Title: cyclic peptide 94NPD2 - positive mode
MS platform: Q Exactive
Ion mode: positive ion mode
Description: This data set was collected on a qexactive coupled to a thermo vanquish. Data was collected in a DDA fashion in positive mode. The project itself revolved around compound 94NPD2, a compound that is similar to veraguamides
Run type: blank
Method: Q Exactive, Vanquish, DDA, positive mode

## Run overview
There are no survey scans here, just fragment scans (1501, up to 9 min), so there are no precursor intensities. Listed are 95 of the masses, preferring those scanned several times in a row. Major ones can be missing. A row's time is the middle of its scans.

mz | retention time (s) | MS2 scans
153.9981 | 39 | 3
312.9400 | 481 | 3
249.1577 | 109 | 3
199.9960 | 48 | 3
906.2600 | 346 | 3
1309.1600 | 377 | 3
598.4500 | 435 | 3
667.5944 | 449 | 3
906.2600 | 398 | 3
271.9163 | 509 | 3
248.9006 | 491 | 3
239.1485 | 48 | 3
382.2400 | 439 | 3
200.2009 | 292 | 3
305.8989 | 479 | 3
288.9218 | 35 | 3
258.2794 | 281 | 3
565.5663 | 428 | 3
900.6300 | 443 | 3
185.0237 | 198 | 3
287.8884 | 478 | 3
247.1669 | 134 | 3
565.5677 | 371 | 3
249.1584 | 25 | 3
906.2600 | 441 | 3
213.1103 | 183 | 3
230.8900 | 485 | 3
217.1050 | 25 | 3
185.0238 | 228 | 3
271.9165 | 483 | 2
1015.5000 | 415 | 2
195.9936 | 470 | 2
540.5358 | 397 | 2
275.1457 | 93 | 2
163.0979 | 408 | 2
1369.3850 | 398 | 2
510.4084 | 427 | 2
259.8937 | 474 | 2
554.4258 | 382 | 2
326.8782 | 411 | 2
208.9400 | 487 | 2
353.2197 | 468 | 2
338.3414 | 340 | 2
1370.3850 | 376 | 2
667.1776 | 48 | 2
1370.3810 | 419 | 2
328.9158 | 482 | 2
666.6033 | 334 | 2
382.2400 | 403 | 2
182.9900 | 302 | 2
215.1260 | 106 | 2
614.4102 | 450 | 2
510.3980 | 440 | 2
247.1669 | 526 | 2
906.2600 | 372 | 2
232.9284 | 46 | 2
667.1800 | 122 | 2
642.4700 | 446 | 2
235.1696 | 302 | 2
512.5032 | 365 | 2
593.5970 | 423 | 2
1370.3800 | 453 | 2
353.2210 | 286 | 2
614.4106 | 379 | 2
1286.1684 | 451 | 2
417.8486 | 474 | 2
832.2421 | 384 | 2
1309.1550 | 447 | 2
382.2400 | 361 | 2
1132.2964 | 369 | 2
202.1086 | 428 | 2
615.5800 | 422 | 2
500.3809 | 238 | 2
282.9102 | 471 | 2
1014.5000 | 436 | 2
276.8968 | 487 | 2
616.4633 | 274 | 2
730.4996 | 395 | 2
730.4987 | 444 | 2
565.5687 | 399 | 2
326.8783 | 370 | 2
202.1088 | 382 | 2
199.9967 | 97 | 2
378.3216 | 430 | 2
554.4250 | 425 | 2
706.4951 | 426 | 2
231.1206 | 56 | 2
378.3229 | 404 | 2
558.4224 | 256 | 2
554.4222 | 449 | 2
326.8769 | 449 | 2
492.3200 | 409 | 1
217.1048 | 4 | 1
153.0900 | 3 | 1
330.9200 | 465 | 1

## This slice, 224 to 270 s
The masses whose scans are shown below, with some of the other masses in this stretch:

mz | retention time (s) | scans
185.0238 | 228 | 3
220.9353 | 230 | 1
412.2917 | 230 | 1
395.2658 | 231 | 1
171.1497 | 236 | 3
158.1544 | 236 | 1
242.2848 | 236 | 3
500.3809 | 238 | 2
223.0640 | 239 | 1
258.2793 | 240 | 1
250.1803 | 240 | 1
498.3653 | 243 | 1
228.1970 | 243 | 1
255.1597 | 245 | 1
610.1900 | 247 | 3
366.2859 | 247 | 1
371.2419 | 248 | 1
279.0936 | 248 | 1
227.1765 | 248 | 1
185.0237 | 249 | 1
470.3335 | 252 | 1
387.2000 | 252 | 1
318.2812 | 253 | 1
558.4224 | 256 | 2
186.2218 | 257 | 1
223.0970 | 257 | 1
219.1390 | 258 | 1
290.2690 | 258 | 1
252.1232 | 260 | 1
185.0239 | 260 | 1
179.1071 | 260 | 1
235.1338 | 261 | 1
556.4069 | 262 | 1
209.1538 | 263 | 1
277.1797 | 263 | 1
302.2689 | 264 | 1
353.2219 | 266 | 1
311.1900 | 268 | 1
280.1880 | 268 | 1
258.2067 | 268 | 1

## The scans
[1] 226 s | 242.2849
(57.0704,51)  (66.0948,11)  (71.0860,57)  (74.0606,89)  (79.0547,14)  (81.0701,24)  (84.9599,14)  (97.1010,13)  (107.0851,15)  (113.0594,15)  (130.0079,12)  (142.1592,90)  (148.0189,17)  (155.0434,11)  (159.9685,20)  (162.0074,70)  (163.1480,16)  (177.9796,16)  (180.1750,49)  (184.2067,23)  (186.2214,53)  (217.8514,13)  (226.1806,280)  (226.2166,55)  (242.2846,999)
Composition C16H36N+; not identified further. This scan alone may not settle the call.

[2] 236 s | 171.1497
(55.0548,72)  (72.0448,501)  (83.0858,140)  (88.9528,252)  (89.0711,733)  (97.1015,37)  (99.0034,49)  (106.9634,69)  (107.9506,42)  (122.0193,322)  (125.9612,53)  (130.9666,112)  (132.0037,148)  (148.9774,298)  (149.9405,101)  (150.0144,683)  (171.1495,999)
Composition C9H19N2O+; not identified further. This scan alone may not settle the call.

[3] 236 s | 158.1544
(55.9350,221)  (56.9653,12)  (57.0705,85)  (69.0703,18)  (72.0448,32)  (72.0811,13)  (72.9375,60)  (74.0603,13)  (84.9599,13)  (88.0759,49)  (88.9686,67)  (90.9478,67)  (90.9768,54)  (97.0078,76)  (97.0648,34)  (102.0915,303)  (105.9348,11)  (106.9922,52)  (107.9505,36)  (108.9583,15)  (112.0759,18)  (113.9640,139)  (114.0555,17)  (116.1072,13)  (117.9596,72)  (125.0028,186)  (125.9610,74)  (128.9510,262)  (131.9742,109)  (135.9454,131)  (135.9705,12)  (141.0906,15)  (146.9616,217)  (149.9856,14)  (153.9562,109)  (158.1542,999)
Best ion formula, uncertain: C9H20NO+. Much of the strong signal is not assigned to this ion.

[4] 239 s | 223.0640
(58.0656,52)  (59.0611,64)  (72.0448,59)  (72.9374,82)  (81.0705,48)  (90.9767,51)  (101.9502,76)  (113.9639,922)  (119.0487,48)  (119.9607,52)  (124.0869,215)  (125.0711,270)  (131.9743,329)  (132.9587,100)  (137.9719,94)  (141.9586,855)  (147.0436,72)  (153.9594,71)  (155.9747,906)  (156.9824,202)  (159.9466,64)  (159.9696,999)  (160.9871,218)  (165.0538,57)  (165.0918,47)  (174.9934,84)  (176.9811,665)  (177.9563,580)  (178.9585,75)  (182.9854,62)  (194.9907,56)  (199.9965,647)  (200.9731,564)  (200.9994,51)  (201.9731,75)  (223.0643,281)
Fragments with one fitting formula: 59.0611 C2H7N2+, 58.0656 C3H8N+.

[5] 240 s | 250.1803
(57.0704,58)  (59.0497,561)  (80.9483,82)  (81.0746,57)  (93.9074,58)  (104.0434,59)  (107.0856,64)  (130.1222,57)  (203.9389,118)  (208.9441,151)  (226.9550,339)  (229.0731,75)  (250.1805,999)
Composition C13H25NNaO2+; not identified further. This ion alone may not settle the call.

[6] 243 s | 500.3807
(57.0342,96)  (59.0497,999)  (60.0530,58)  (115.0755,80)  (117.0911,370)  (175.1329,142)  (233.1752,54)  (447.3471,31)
Likely PPG (8), CC(O)COC(C)COC(C)COC(C)COC(C)COC(C)COC(C)COC(C)CO (C24H50O9, [M+NH4]+). Likely class: Organooxygen compounds.
Annotated peaks: 57.0342 C3H5O+ | 59.0497 C3H7O+ | 115.0755 C6H11O2+ | 117.0911 C6H13O2+ | 175.1329 C9H19O3+ | 233.1752 C12H25O4+
Possible structures for C24H50O9 [M+NH4]+ (probability): 0.72 PPG (8), CC(O)COC(C)COC(C)COC(C)COC(C)COC(C)COC(C)COC(C)CO | 0.06 CC(O)COC(C)COC(C)COC(C)COCC(C)OCC(C)OCC(C)OCC(C)O | 0.22 none of these

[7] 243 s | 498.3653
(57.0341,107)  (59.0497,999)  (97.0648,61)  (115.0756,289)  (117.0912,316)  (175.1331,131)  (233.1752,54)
Ion C24H52NO9+, likely [M+NH4]+ of C24H48O9; structure open. Likely class: Organooxygen compounds. This scan alone may not settle the call.
Annotated peaks: 57.0341 C3H5O+ | 59.0497 C3H7O+ | 97.0648 C6H9O+ | 115.0756 C6H11O2+ | 117.0912 C6H13O2+ | 175.1331 C9H19O3+ | 233.1752 C12H25O4+

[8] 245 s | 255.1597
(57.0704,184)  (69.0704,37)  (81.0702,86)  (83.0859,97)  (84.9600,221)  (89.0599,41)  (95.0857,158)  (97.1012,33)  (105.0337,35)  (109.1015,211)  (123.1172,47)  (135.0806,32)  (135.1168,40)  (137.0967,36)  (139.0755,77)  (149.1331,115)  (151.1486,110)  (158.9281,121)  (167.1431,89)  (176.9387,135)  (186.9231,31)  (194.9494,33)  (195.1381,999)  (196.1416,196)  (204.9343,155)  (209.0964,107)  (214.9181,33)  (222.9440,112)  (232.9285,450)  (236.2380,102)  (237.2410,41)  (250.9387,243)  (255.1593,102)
Ion C14H23O4+, likely [M+H]+ of C14H22O4; structure open.

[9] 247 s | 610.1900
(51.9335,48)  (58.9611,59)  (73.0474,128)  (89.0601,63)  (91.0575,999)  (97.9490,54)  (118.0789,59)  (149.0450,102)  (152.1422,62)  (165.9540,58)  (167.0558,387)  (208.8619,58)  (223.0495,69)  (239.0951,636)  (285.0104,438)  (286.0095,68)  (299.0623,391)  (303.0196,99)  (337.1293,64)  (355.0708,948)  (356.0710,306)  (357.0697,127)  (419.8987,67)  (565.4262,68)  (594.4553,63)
Reads as siloxane background ion.

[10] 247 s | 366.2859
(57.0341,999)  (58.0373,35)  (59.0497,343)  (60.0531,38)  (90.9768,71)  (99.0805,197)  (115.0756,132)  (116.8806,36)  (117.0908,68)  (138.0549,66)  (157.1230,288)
Ion C18H40NO6+, likely [M+NH4]+ of C18H36O6; structure open. This scan alone may not settle the call.
Annotated peaks: 57.0341 C3H5O+ | 59.0497 C3H7O+ | 99.0805 C6H11O+ | 115.0756 C6H11O2+ | 117.0908 C6H13O2+ | 157.1230 C9H17O2+
Possible structures for C18H36O6 [M+NH4]+ (probability): 0.34 C=CCOCC(C)OCC(C)OCC(C)OCC(C)OCC(C)O | 0.15 C=CCOC(C)COC(C)COC(C)COC(C)COC(C)CO | 0.15 CC1COC(C)COC(C)COC(C)COC(C)COC(C)CO1 | 0.36 none of these

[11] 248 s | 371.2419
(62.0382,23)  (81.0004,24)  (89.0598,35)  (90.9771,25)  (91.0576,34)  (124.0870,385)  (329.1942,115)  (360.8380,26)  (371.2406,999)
Elutes with scan 10, and together they fit one molecule, C18H36O6, as [M+NH4]+ there and [M+Na]+ here. The ion is then C18H36NaO6+.
Annotated peaks: 89.0598 C4H9O2+ | 329.1942 C15H30NaO6+ (C3H6 lost) | 371.2406 C18H36NaO6+ (precursor)

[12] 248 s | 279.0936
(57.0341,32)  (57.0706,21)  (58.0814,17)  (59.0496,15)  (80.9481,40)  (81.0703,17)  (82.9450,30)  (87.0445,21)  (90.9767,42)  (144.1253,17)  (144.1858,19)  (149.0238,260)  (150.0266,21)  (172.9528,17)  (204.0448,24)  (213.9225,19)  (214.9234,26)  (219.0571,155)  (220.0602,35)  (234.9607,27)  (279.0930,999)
Composition C18H16OP+; not identified further. This scan alone may not settle the call.

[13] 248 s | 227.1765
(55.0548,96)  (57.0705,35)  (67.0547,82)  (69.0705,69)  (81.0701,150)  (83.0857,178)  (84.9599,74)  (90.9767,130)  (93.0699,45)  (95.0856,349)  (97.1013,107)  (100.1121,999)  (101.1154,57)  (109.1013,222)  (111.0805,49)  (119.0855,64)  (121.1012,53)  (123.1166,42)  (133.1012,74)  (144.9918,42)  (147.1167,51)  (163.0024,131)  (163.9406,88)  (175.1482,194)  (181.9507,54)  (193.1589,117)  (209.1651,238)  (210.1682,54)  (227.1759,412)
Ion C12H23N2O2+, likely [M+H]+ of C12H22N2O2; structure open.
Annotated peaks: 55.0548 C4H7+ (C8H16N2O2 lost) | 67.0547 C5H7+ (C7H16N2O2 lost) | 69.0705 C5H9+ (C7H14N2O2 lost) | 81.0701 C6H9+ (C6H14N2O2 lost) | 83.0857 C6H11+ (C6H12N2O2 lost) | 93.0699 C7H9+ (C5H14N2O2 lost) | 95.0856 C7H11+ (C5H12N2O2 lost) | 97.1013 C7H13+ (C5H10N2O2 lost) | 100.1121 C6H14N+ (C6H9NO2 lost) | 109.1013 C8H13+ (C4H10N2O2 lost) | 111.0805 C7H11O+ (C5H12N2O lost) | 119.0855 C9H11+ | 121.1012 C9H13+ (C3H10N2O2 lost) | 123.1166 C9H15+ (C3H8N2O2 lost) | 133.1012 C10H13+ | 147.1167 C11H15+ | 209.1651 C12H21N2O+ (H2O lost) | 227.1759 C12H23N2O2+ (precursor)
Possible structures for C12H22N2O2 [M+H]+ (probability): 0.20 1,8-diazacyclotetradecane-2,7-dione, O=C1CCCCC(=O)NCCCCCCN1 | 0.80 none of these

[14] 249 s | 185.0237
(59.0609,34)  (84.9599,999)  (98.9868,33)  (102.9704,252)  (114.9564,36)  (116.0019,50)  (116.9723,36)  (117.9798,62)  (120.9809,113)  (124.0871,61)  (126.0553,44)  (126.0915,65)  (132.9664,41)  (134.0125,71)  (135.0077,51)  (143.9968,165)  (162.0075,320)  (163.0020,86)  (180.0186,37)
Probably not a sample metabolite as such: calcium adduct ion, CaC5H9N2O3+.

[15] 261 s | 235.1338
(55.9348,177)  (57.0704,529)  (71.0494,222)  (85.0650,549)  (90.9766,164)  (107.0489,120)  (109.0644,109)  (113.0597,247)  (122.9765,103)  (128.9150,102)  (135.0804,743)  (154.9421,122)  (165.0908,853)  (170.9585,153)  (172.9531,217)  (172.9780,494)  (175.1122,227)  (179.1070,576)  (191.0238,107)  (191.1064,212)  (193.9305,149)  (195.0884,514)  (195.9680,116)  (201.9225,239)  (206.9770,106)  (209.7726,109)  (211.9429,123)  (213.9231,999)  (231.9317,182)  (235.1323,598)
Best ion formula, uncertain: C14H19O3+.
Annotated peaks: 57.0704 C4H9+ (C10H10O3 lost) | 71.0494 C4H7O+ (C10H12O2 lost) | 85.0650 C5H9O+ (C9H10O2 lost) | 107.0489 C7H7O+ (C7H12O2 lost) | 109.0644 C7H9O+ (C7H10O2 lost) | 113.0597 C6H9O2+ (C8H10O lost) | 135.0804 C9H11O+ (C5H8O2 lost) | 165.0908 C10H13O2+ (C4H6O lost) | 175.1122 C12H15O+ (C2H4O2 lost) | 179.1070 C11H15O2+ (C3H4O lost) | 191.1064 C12H15O2+ (C2H4O lost) | 235.1323 C14H19O3+ (precursor)

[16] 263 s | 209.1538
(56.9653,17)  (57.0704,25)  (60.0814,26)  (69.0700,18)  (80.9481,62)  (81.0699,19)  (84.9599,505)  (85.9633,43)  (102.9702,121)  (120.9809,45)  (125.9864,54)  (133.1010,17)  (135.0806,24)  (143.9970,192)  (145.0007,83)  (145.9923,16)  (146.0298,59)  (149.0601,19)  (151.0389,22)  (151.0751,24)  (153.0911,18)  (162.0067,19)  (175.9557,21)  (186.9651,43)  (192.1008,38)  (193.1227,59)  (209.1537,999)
Fragments with one fitting formula: 60.0814 C3H10N+, 57.0704 C4H9+.

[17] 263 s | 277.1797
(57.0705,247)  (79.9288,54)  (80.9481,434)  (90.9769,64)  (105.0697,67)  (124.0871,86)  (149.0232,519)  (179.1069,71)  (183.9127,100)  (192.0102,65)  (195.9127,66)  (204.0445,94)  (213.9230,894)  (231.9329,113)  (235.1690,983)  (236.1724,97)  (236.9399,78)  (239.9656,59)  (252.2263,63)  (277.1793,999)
Best ion formula, uncertain: C17H25O3+.
Annotated peaks: 57.0705 C4H9+ | 105.0697 C8H9+ (C9H16O3 lost) | 149.0232 C8H5O3+ (C9H20 lost) | 179.1069 C11H15O2+ (C6H10O lost) | 235.1690 C15H23O2+ (C2H2O lost) | 277.1793 C17H25O3+ (precursor)

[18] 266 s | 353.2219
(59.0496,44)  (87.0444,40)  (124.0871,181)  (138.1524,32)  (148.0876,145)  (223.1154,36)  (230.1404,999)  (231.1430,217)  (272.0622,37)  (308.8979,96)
Probably not a sample metabolite as such: magnesium adduct ion, MgC13H35N3O4S+.

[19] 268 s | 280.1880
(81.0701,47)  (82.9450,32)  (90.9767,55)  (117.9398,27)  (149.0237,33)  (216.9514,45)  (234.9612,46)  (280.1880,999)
Composition C14H27NNaO3+; not identified further. This ion alone may not settle the call.

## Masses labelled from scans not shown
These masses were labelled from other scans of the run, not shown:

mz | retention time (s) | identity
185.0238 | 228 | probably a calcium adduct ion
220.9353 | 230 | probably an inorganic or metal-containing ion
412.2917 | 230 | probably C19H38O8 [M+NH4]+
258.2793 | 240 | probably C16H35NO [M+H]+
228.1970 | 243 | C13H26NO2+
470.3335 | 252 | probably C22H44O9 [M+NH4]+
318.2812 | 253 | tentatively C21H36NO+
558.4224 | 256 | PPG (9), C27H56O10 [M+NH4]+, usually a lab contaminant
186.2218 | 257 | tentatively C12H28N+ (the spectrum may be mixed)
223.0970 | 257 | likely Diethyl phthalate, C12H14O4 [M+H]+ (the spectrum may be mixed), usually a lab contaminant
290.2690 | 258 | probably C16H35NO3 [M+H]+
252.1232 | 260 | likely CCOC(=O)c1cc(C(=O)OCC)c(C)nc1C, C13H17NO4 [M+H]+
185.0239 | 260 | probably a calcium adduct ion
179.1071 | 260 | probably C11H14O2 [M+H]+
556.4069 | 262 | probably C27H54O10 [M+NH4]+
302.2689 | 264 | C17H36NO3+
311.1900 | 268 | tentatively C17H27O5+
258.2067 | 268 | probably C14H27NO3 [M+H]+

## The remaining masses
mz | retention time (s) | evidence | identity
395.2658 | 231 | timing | probably [M+H]+ of the molecule that gives 412.2917 (C19H38O8)
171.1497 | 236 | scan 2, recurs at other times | probably C9H19N2O+ (perhaps background, or a peak's tail)
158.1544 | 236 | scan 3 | tentatively C9H20NO+ (the spectrum may be mixed)
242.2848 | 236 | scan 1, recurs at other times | probably C16H36N+ (perhaps background, or a peak's tail)
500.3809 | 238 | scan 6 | likely PPG (8), C24H50O9 [M+NH4]+, usually a lab contaminant
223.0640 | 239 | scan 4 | not assigned
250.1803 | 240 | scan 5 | probably C13H25NNaO2+
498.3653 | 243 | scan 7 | probably C24H48O9 [M+NH4]+
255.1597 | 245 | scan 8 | probably C14H22O4 [M+H]+
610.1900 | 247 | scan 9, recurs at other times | probably a siloxane background ion (perhaps background, or a peak's tail)
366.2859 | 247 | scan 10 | probably C18H36O6 [M+NH4]+
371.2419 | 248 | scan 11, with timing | probably [M+Na]+ of the molecule that gives 366.2859 (C18H36O6)
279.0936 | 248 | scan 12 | probably C18H16OP+
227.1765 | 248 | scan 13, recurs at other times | probably C12H22N2O2 [M+H]+ (perhaps background, or a peak's tail)
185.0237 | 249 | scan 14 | probably a calcium adduct ion
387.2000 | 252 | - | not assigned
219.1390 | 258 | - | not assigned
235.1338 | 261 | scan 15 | tentatively C14H19O3+
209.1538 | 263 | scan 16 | not assigned
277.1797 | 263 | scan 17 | tentatively C17H25O3+
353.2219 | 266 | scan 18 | probably a magnesium adduct ion
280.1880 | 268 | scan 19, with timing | probably [M+Na]+ of the molecule that gives 258.2067 (C14H27NO3)

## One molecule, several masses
- At 230 s, 2 masses probably come from one molecule, C19H38O8: 412.2917 [M+NH4]+ and 395.2658 [M+H]+.
- At 247 s, 2 masses probably come from one molecule, C18H36O6: 366.2859 [M+NH4]+ and 371.2419 [M+Na]+.
- At 268 s, 2 masses probably come from one molecule, C14H27NO3: 258.2067 [M+H]+ and 280.1880 [M+Na]+.